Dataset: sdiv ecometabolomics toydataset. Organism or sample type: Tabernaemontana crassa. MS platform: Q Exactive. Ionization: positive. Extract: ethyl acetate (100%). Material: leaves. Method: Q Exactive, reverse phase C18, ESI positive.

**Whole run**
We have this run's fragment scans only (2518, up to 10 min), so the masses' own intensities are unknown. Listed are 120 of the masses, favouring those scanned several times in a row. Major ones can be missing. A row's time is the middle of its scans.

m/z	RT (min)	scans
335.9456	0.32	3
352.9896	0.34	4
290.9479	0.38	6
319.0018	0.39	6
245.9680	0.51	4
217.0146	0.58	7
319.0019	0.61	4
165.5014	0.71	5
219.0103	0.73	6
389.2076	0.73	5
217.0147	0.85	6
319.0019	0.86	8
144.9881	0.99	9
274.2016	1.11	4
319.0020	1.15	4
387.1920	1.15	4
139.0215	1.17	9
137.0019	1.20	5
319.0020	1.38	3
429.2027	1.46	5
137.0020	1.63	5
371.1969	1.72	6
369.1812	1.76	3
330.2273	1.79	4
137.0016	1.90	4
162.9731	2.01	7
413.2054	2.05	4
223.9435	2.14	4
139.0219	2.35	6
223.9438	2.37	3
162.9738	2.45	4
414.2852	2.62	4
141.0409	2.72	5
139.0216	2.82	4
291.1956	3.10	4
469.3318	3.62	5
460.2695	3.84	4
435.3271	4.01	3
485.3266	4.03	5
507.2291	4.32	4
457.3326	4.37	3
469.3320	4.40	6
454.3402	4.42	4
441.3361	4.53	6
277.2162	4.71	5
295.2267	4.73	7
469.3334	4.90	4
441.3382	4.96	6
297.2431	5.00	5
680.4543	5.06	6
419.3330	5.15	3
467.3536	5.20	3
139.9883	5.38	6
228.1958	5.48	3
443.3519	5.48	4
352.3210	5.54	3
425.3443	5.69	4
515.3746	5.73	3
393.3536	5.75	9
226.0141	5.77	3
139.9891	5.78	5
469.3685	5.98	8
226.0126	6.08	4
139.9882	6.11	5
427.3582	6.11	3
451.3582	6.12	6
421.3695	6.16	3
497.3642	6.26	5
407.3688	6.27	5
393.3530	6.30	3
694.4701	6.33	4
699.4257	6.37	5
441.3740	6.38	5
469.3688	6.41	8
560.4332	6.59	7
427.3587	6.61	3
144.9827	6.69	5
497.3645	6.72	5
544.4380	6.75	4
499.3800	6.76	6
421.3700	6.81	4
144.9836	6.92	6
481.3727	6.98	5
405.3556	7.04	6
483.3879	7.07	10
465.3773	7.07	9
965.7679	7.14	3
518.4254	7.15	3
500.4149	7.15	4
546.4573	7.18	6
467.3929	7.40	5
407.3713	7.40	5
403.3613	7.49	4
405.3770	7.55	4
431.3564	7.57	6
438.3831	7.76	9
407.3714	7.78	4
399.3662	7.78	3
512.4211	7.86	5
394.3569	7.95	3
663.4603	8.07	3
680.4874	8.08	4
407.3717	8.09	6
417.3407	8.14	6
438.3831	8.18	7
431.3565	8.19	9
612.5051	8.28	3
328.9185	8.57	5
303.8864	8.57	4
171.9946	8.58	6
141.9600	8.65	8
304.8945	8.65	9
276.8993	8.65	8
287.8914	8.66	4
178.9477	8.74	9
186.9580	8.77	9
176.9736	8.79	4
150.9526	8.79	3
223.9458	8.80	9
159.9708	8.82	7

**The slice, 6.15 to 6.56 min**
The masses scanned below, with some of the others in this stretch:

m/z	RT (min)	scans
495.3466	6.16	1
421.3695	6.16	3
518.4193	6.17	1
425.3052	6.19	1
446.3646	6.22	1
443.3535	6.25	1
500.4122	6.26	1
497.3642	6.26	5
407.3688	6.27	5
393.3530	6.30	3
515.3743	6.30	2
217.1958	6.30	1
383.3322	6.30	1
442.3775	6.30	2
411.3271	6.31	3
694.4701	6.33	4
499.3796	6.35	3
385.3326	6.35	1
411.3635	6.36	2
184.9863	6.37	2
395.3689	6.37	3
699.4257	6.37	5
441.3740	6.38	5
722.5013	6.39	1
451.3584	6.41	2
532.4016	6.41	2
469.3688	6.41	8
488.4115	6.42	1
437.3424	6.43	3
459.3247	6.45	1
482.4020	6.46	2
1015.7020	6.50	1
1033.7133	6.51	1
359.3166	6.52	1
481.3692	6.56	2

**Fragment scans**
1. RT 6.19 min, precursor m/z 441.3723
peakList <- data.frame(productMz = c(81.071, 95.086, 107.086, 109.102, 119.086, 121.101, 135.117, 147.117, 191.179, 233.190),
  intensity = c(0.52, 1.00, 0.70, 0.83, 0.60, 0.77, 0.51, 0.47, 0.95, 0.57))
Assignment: C30H48O2, seen as [M+H]+. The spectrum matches 22-Hydoxy-2-hopen-1-one, CC(C)(O)C1CCC2(C)C1CCC1(C)C2CCC2C3(C)C(=O)C=CC(C)(C)C3CCC21C (MSI level 2).
Fragment ions:
- 81.071 = C6H9+
- 95.086 = C7H11+
- 107.086 = C8H11+
- 109.102 = C8H13+
- 119.086 = C9H11+
- 135.117 = C10H15+
- 147.117 = C11H15+
- 191.179 = C14H23+
- 233.190 = C16H25O+

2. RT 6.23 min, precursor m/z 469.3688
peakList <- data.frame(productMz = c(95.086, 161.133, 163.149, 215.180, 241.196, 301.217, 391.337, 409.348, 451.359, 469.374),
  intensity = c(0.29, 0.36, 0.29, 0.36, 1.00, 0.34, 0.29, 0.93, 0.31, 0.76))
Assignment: Ion formula C31H49O3+; adduct and structure open. Class: Prenol lipids.
Fragment ions:
- 95.086 = C7H11+
- 161.133 = C12H17+
- 163.149 = C12H19+
- 215.180 = C16H23+
- 241.196 = C18H25+
- 301.217 = C20H29O2+
- 391.337 = C29H43+ (loss of C2H6O3)
- 409.348 = C29H45O+ (loss of C2H4O2)
- 451.359 = C31H47O2+ (loss of H2O)
- 469.374 = precursor

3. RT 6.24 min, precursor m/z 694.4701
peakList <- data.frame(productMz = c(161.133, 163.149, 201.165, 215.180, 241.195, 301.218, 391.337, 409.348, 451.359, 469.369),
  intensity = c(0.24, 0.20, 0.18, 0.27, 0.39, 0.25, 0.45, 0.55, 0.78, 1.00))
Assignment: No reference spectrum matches. No formula scored well. Low-mass fragments fit 161.133 C12H17+.

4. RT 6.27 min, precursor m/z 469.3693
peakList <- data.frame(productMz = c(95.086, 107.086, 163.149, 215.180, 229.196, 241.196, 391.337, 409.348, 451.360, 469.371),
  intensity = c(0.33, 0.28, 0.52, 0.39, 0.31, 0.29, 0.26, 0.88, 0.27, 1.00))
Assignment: Ion formula C31H49O3+; adduct and structure open. Class: Prenol lipids.
Fragment ions:
- 95.086 = C7H11+
- 107.086 = C8H11+
- 163.149 = C12H19+
- 215.180 = C16H23+
- 229.196 = C17H25+
- 241.196 = C18H25+
- 391.337 = C29H43+ (loss of C2H6O3)
- 409.348 = C29H45O+ (loss of C2H4O2)
- 451.360 = C31H47O2+ (loss of H2O)
- 469.371 = precursor

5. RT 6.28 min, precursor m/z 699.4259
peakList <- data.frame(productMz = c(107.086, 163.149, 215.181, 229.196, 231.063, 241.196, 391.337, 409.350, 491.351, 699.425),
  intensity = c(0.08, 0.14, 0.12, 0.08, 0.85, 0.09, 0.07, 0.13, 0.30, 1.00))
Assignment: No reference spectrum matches. Tentative formulas, best first: C37H64O10P+ 0.09. Low-mass fragments fit 163.149 C12H19+, 107.086 C8H11+.

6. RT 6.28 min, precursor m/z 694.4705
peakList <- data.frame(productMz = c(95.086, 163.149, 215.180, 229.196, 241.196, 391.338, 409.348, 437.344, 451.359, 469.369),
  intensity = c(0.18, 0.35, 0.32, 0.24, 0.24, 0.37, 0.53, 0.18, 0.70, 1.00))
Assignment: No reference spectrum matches. No formula scored well. Low-mass fragments fit 163.149 C12H19+, 95.086 C7H11+.

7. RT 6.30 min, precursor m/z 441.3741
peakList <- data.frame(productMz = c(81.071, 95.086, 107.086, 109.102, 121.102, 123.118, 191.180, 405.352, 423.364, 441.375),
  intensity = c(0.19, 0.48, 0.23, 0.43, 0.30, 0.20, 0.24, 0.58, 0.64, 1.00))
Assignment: Likely formula C30H48O2 ([M+H]+, ion C30H49O2+). Class: Prenol lipids.
Fragment ions:
- 81.071 = C6H9+
- 95.086 = C7H11+
- 107.086 = C8H11+
- 109.102 = C8H13+
- 123.118 = C9H15+
- 191.180 = C14H23+
- 405.352 = C30H45+ (loss of 2 H2O)
- 423.364 = C30H47O+ (loss of H2O)
- 441.375 = precursor

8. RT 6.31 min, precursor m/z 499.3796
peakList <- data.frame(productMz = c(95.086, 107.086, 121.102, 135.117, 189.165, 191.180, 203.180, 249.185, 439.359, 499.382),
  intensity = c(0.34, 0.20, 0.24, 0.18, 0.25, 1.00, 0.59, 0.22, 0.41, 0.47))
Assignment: Ion formula C32H51O4+; adduct and structure open. Class: Prenol lipids.
Fragment ions:
- 95.086 = C7H11+
- 107.086 = C8H11+
- 135.117 = C10H15+
- 189.165 = C14H21+
- 191.180 = C14H23+
- 203.180 = C15H23+
- 249.185 = C16H25O2+
- 439.359 = C30H47O2+ (loss of C2H4O2)
- 499.382 = precursor

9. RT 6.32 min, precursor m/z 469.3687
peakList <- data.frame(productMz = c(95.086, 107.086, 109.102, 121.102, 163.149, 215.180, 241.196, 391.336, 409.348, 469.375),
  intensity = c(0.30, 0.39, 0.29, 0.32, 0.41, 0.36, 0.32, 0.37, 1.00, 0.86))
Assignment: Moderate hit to methyl betulonate, C=C(C)C1CCC2(C(=O)OC)CCC3(C)C(CCC4C5(C)CCC(=O)C(C)(C)C5CCC43C)C12; C31H48O3 as [M+H]+. The formula is firmer than the structure. Class: Prenol lipids.
Fragment ions:
- 95.086 = C7H11+
- 107.086 = C8H11+
- 109.102 = C8H13+
- 163.149 = C12H19+
- 215.180 = C16H23+
- 241.196 = C18H25+
- 391.336 = C29H43+ (loss of C2H6O3)
- 409.348 = C29H45O+ (loss of C2H4O2)

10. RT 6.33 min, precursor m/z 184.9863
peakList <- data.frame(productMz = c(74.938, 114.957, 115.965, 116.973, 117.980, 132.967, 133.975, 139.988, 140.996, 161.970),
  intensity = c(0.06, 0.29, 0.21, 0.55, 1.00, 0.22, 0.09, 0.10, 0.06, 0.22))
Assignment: Reads as inorganic or metal-containing ion.

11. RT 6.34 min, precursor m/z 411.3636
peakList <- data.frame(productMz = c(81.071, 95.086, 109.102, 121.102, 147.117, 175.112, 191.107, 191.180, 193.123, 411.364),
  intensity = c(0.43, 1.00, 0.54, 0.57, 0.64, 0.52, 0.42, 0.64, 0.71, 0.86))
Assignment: Ion formula C29H47O+; adduct and structure open. Class: Prenol lipids.
Fragment ions:
- 81.071 = C6H9+
- 95.086 = C7H11+
- 109.102 = C8H13+
- 147.117 = C11H15+
- 175.112 = C12H15O+
- 191.180 = C14H23+
- 411.364 = precursor

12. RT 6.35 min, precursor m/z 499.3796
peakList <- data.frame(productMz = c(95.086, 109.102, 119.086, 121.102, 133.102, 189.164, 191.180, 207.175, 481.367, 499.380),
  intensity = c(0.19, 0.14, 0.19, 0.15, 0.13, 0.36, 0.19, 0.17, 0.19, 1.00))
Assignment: Ion formula C32H51O4+; adduct and structure open. Class: Prenol lipids.
Fragment ions:
- 95.086 = C7H11+
- 109.102 = C8H13+
- 119.086 = C9H11+
- 133.102 = C10H13+
- 189.164 = C14H21+
- 191.180 = C14H23+
- 207.175 = C14H23O+
- 481.367 = C32H49O3+ (loss of H2O)
- 499.380 = precursor

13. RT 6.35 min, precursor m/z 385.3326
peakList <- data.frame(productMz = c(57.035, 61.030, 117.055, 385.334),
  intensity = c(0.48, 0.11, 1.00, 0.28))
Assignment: Likely formula C23H44O4 ([M+H]+, ion C23H45O4+).
Fragment ions:
- 57.035 = C3H5O+
- 61.030 = C2H5O2+
- 117.055 = C5H9O3+
- 385.334 = precursor

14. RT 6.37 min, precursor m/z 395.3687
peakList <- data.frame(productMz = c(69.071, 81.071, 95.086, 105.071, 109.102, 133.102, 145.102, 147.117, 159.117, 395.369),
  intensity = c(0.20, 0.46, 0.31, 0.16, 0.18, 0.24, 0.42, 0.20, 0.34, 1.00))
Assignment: Likely formula C29H50O2 ([M+H-2H2O]+, ion C29H47+). Class: Steroids and steroid derivatives.
Fragment ions:
- 69.071 = C5H9+
- 81.071 = C6H9+
- 95.086 = C7H11+
- 105.071 = C8H9+
- 109.102 = C8H13+
- 133.102 = C10H13+
- 145.102 = C11H13+
- 147.117 = C11H15+
- 159.117 = C12H15+
- 395.369 = precursor

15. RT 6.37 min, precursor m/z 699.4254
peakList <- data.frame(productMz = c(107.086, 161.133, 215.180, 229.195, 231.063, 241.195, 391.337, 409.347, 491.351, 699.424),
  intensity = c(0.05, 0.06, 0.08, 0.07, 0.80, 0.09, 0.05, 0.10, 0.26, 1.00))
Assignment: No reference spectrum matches. Tentative formulas, best first: C37H64O10P+ 0.12. Low-mass fragments fit 161.133 C12H17+, 107.086 C8H11+.

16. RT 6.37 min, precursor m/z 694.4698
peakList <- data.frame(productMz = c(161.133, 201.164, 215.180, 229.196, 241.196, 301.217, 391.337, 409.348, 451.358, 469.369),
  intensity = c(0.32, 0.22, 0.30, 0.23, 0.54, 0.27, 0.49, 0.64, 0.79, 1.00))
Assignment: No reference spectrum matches. No formula scored well.

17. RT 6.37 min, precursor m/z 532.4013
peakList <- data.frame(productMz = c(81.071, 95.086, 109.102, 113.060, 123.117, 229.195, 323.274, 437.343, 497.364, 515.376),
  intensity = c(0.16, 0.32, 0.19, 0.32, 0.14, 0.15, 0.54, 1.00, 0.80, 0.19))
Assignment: Likely formula C32H50O5 ([M+NH4]+, ion C32H54NO5+).
Fragment ions:
- 81.071 = C6H9+
- 95.086 = C7H11+
- 109.102 = C8H13+
- 113.060 = C6H9O2+
- 123.117 = C9H15+
- 229.195 = C17H25+
- 323.274 = C24H35+
- 437.343 = C30H45O2+
- 497.364 = C32H49O4+ (loss of H2O + NH3)
- 515.376 = C32H51O5+ (loss of NH3)

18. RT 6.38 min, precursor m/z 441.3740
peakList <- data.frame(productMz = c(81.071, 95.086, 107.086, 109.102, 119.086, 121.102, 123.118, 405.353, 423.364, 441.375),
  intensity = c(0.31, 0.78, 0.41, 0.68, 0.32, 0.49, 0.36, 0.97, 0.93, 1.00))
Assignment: Likely formula C30H48O2 ([M+H]+, ion C30H49O2+). Class: Prenol lipids.
Fragment ions:
- 81.071 = C6H9+
- 95.086 = C7H11+
- 107.086 = C8H11+
- 109.102 = C8H13+
- 119.086 = C9H11+
- 123.118 = C9H15+
- 405.353 = C30H45+ (loss of 2 H2O)
- 423.364 = C30H47O+ (loss of H2O)
- 441.375 = precursor

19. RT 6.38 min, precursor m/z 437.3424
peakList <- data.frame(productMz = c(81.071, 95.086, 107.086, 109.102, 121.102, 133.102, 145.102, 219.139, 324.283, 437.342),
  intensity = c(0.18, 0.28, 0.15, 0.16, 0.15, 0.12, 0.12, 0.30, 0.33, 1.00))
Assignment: Ion formula C30H45O2+; adduct and structure open.
Fragment ions:
- 81.071 = C6H9+
- 95.086 = C7H11+
- 107.086 = C8H11+
- 109.102 = C8H13+
- 133.102 = C10H13+
- 145.102 = C11H13+
- 219.139 = C14H19O2+
- 437.342 = precursor

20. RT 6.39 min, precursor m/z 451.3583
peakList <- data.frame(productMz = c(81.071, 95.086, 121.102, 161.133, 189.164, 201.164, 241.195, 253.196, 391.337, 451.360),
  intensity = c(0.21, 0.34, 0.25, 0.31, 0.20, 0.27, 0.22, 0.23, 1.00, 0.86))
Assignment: Elutes with scan 9, and together they fit one molecule, C31H48O3, as [M+H]+ there and [M+H-H2O]+ here. That would make the ion C31H47O2+.
Fragment ions:
- 81.071 = C6H9+
- 95.086 = C7H11+
- 161.133 = C12H17+
- 189.164 = C14H21+
- 201.164 = C15H21+
- 241.195 = C18H25+
- 253.196 = C19H25+
- 391.337 = C29H43+ (loss of C2H4O2)
- 451.360 = precursor

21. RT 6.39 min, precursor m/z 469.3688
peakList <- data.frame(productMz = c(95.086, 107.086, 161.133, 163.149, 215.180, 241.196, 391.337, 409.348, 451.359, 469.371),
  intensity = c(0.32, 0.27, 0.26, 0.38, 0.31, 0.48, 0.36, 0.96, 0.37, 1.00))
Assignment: Ion formula C31H49O3+; adduct and structure open. Class: Prenol lipids.
Fragment ions:
- 95.086 = C7H11+
- 107.086 = C8H11+
- 161.133 = C12H17+
- 163.149 = C12H19+
- 215.180 = C16H23+
- 241.196 = C18H25+
- 391.337 = C29H43+ (loss of C2H6O3)
- 409.348 = C29H45O+ (loss of C2H4O2)
- 451.359 = C31H47O2+ (loss of H2O)
- 469.371 = precursor

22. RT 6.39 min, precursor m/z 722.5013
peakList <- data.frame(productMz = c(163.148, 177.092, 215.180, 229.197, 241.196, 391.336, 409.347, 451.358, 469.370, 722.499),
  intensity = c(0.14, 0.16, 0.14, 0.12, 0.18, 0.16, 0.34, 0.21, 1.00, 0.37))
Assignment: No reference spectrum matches. Tentative formulas, best first: C44H68NO7+ 0.09.

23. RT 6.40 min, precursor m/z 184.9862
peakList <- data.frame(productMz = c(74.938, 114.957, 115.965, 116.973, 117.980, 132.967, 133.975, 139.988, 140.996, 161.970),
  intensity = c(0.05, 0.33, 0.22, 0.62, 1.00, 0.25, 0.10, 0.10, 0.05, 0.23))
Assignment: Reads as inorganic or metal-containing ion.

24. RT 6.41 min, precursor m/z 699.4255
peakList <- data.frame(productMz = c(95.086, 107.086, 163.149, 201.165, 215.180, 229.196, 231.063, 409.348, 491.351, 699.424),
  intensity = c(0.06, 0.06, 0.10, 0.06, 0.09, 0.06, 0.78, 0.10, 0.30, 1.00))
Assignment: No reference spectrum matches. Tentative formulas, best first: C37H64O10P+ 0.11. Low-mass fragments fit 163.149 C12H19+, 107.086 C8H11+, 95.086 C7H11+.

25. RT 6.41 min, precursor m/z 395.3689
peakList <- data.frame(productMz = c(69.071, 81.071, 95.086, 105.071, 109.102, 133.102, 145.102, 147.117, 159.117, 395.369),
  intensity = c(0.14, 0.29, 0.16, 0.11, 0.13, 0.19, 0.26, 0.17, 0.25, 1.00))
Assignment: Likely formula C29H50O2 ([M+H-2H2O]+, ion C29H47+). Class: Steroids and steroid derivatives.
Fragment ions:
- 69.071 = C5H9+
- 81.071 = C6H9+
- 95.086 = C7H11+
- 105.071 = C8H9+
- 109.102 = C8H13+
- 133.102 = C10H13+
- 145.102 = C11H13+
- 147.117 = C11H15+
- 159.117 = C12H15+
- 395.369 = precursor

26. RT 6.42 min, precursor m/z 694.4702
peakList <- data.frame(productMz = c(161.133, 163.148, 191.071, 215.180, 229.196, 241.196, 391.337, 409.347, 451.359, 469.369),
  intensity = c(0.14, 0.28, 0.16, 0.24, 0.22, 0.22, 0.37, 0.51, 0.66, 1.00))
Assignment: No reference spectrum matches. Tentative formulas, best first: C42H64NO7+ 0.08.

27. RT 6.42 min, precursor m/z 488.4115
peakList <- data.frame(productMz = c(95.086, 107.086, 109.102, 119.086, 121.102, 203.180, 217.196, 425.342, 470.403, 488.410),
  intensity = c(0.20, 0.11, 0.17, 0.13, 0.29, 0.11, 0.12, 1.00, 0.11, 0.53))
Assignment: Best ion formula, uncertain: C31H54NO3+.
Fragment ions:
- 95.086 = C7H11+
- 107.086 = C8H11+
- 109.102 = C8H13+
- 119.086 = C9H11+
- 203.180 = C15H23+
- 217.196 = C16H25+
- 425.342 = C29H45O2+
- 470.403 = C31H52NO2+ (loss of H2O)
- 488.410 = precursor

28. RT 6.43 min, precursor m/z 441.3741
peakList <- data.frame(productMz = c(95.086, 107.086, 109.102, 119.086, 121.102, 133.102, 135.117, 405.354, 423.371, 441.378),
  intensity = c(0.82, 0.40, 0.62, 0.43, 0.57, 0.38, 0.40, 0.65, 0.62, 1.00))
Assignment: Likely formula C30H48O2 ([M+H]+, ion C30H49O2+). Class: Prenol lipids.
Fragment ions:
- 95.086 = C7H11+
- 107.086 = C8H11+
- 109.102 = C8H13+
- 119.086 = C9H11+
- 133.102 = C10H13+
- 135.117 = C10H15+
- 405.354 = C30H45+ (loss of 2 H2O)
- 441.378 = precursor
Ranked candidates for C30H48O2 [M+H]+:
- allobetulone, CC1(C)CCC23CCC4(C)C(CCC5C6(C)CCC(=O)C(C)(C)C6CCC54C)C2C1OC3, p=0.08
- Canophyllal, CC1C(=O)CCC2C1(C)CCC1C2(C)CCC2(C)C3CC(C)(C)CCC3(C=O)CCC12C, p=0.06
- something else, p=0.86

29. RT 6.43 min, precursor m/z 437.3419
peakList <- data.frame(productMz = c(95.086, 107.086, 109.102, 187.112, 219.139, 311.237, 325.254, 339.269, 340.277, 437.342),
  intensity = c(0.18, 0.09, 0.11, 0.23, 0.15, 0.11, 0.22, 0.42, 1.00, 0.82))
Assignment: Ion formula C30H45O2+; adduct and structure open.
Fragment ions:
- 95.086 = C7H11+
- 107.086 = C8H11+
- 109.102 = C8H13+
- 187.112 = C13H15O+
- 219.139 = C14H19O2+
- 311.237 = C22H31O+
- 325.254 = C23H33O+
- 339.269 = C24H35O+ (loss of C6H10O)
- 437.342 = precursor

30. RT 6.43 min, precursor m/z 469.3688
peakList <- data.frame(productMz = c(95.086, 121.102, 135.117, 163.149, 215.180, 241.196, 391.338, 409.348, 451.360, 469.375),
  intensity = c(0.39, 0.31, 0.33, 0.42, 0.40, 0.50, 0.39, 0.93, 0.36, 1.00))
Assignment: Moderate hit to methyl betulonate, C=C(C)C1CCC2(C(=O)OC)CCC3(C)C(CCC4C5(C)CCC(=O)C(C)(C)C5CCC43C)C12; C31H48O3 as [M+H]+. The formula is firmer than the structure. Belongs to Prenol lipids.
Fragment ions:
- 95.086 = C7H11+
- 135.117 = C10H15+
- 163.149 = C12H19+
- 215.180 = C16H23+
- 241.196 = C18H25+
- 391.338 = C29H43+ (loss of C2H6O3)
- 409.348 = C29H45O+ (loss of C2H4O2)
- 451.360 = C31H47O2+ (loss of H2O)

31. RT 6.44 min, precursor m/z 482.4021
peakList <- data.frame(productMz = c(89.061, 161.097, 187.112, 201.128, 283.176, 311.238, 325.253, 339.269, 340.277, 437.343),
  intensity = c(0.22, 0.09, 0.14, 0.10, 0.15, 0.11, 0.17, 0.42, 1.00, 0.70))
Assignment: Best ion formula, uncertain: C25H56NO7+. This scan alone may not settle the call. Much of the strong signal is not assigned to this ion.

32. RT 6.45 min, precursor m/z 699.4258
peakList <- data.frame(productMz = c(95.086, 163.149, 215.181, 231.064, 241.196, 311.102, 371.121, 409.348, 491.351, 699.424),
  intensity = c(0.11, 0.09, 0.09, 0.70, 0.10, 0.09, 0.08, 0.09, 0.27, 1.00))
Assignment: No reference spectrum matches. Tentative formulas, best first: C37H64O10P+ 0.12. Low-mass fragments fit 95.086 C7H11+.

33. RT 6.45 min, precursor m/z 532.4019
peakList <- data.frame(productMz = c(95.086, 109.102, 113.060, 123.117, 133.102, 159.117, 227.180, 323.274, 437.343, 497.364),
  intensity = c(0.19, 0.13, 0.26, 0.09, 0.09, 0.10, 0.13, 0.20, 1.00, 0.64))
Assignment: Likely formula C32H50O5 ([M+NH4]+, ion C32H54NO5+).
Fragment ions:
- 95.086 = C7H11+
- 109.102 = C8H13+
- 113.060 = C6H9O2+
- 123.117 = C9H15+
- 133.102 = C10H13+
- 159.117 = C12H15+
- 227.180 = C17H23+
- 323.274 = C24H35+
- 437.343 = C30H45O2+
- 497.364 = C32H49O4+ (loss of H2O + NH3)

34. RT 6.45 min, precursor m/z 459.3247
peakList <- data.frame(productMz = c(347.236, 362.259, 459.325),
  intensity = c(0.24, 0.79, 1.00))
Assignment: Ion formula C30H44NaO2+; adduct and structure open. This ion alone may not settle the call.

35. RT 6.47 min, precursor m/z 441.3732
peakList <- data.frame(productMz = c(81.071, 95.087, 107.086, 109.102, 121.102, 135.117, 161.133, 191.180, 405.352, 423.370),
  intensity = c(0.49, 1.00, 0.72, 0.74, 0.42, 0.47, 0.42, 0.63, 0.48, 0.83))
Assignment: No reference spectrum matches. No formula scored well. Neutral losses: 2 H2O to 405.352. Low-mass fragments fit 161.133 C12H17+, 135.117 C10H15+, 109.102 C8H13+, 107.086 C8H11+, 95.087 C7H11+, 81.071 C6H9+.

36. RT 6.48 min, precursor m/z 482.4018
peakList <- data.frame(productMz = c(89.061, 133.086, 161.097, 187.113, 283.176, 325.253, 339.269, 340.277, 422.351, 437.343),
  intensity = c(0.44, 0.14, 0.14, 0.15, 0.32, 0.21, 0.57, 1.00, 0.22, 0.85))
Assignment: Best ion formula, uncertain: C25H56NO7+. This scan alone may not settle the call. Much of the strong signal is not assigned to this ion.

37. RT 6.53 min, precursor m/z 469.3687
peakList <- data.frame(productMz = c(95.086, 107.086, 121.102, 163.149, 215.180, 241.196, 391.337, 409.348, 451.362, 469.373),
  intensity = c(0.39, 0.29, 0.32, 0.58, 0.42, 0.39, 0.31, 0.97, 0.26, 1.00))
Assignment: Likely formula C31H48O3 ([M+H]+, ion C31H49O3+). Class: Prenol lipids.
Fragment ions:
- 95.086 = C7H11+
- 107.086 = C8H11+
- 163.149 = C12H19+
- 215.180 = C16H23+
- 241.196 = C18H25+
- 391.337 = C29H43+ (loss of C2H6O3)
- 409.348 = C29H45O+ (loss of C2H4O2)
- 451.362 = C31H47O2+ (loss of H2O)
- 469.373 = precursor

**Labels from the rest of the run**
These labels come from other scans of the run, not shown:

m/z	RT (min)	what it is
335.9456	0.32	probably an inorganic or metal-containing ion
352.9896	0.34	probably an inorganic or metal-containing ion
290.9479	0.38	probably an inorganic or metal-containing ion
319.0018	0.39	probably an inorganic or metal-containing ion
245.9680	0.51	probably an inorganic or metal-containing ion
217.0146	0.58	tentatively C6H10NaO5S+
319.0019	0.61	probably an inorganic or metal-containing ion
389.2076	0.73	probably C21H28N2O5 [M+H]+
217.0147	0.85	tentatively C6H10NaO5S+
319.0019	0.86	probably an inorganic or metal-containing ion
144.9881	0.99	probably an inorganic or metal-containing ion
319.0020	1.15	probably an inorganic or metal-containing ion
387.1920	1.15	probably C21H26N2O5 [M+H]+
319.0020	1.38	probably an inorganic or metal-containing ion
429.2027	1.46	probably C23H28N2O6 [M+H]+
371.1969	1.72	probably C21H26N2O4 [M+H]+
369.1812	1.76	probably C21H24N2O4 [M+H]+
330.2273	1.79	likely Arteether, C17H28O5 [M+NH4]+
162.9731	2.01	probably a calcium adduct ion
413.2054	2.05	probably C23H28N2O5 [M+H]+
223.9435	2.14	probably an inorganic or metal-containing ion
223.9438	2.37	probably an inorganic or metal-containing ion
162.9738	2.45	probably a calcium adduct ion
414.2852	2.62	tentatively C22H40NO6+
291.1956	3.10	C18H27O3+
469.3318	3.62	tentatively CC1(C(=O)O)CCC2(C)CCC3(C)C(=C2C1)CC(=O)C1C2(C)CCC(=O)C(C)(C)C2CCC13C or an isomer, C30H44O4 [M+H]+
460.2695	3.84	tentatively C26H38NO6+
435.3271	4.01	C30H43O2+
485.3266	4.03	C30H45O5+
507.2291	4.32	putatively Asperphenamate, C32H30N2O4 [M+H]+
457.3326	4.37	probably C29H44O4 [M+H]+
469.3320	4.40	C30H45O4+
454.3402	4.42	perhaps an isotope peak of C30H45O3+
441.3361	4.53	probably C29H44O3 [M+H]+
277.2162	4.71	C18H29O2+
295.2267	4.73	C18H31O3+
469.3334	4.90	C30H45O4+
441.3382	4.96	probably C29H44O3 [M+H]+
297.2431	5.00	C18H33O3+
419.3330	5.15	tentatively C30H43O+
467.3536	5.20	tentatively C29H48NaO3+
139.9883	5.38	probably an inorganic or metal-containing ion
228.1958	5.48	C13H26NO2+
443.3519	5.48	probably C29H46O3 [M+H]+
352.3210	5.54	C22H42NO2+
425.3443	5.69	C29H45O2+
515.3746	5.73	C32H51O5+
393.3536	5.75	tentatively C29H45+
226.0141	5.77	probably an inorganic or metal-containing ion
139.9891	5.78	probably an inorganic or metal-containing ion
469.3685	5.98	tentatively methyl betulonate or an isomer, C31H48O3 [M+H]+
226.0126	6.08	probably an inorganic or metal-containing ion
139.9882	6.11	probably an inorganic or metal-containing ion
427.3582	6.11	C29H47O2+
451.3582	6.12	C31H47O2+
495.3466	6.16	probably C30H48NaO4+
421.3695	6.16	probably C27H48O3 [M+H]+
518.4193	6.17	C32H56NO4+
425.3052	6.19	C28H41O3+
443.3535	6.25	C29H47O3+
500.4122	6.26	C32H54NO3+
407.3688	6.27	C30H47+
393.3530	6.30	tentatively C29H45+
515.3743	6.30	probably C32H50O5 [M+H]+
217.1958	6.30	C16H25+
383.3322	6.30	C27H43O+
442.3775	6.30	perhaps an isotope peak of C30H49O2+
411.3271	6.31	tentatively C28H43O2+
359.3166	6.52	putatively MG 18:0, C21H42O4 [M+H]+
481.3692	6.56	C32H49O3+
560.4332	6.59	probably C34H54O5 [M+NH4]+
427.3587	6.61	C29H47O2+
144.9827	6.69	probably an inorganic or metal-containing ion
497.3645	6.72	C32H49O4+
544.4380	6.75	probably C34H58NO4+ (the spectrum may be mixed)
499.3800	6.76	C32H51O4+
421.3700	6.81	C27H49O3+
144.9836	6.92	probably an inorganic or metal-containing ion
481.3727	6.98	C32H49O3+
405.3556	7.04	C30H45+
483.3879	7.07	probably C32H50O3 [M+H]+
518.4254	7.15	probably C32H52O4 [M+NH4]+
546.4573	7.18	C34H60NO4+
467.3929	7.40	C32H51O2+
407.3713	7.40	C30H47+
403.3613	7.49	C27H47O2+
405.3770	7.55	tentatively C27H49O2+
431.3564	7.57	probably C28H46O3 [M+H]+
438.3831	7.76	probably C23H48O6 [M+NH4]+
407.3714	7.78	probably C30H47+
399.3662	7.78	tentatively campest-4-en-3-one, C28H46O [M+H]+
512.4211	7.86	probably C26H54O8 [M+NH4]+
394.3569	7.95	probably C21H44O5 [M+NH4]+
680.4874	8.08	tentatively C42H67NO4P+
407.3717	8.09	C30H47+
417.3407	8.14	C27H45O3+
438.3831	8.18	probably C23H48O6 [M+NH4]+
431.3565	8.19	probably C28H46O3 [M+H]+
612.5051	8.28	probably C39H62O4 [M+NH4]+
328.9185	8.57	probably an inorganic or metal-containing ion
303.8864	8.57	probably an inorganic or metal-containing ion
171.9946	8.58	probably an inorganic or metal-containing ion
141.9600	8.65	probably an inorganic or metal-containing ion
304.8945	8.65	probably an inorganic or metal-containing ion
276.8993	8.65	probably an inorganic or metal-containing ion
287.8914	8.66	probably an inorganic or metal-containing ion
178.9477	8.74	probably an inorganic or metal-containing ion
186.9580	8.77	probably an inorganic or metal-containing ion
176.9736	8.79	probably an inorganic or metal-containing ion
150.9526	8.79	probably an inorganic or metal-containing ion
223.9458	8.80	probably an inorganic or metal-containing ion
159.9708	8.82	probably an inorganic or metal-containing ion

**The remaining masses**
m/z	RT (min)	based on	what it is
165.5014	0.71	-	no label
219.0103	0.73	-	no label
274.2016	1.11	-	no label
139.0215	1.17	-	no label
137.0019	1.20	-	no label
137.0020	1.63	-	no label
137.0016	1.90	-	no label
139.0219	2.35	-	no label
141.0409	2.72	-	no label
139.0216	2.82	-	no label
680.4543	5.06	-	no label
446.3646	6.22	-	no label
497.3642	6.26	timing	probably [M+H-H2O]+ of the molecule that gives 515.3743 (C32H50O5)
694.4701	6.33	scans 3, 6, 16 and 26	no label
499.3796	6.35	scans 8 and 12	C32H51O4+
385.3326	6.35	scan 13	probably C23H44O4 [M+H]+
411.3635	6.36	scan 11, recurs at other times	C29H47O+ (perhaps background, or a peak's tail)
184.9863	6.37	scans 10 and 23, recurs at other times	probably an inorganic or metal-containing ion (perhaps background, or a peak's tail)
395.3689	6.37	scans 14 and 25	probably C29H50O2 [M+H-2H2O]+
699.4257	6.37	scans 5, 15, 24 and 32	no label
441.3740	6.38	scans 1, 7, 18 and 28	putatively 22-Hydoxy-2-hopen-1-one, C30H48O2 [M+H]+
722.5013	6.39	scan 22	no label
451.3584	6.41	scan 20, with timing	probably [M+H-H2O]+ of the molecule that gives 469.3688 (tentatively methyl betulonate or an isomer)
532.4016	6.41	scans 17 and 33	probably C32H50O5 [M+NH4]+
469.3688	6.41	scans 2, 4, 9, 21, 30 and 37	tentatively methyl betulonate or an isomer, C31H48O3 [M+H]+
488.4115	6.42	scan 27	tentatively C31H54NO3+
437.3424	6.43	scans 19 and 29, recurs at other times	C30H45O2+ (perhaps background, or a peak's tail)
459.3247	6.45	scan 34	probably C30H44NaO2+
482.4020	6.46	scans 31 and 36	tentatively C25H56NO7+ (the spectrum may be mixed)
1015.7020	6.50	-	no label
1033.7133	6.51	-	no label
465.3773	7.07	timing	probably [M+H-H2O]+ of the molecule that gives 483.3879 (C32H50O3)
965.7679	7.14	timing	probably [2M+H]+ of the molecule that gives 483.3879 (C32H50O3)
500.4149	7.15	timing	probably [M+NH4]+ of the molecule that gives 483.3879 (C32H50O3)
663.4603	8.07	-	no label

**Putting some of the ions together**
- At 6.30 min, 2 masses probably come from one molecule, C32H50O5: 515.3743 [M+H]+ and 497.3642 [M+H-H2O]+.
- At 6.41 min, 2 masses probably come from one molecule, tentatively methyl betulonate or an isomer (C31H48O3): 469.3688 [M+H]+ and 451.3584 [M+H-H2O]+.
- At 7.07 min, 4 masses probably come from one molecule, C32H50O3: 483.3879 [M+H]+, 500.4149 [M+NH4]+, 465.3773 [M+H-H2O]+ and 965.7679 [2M+H]+.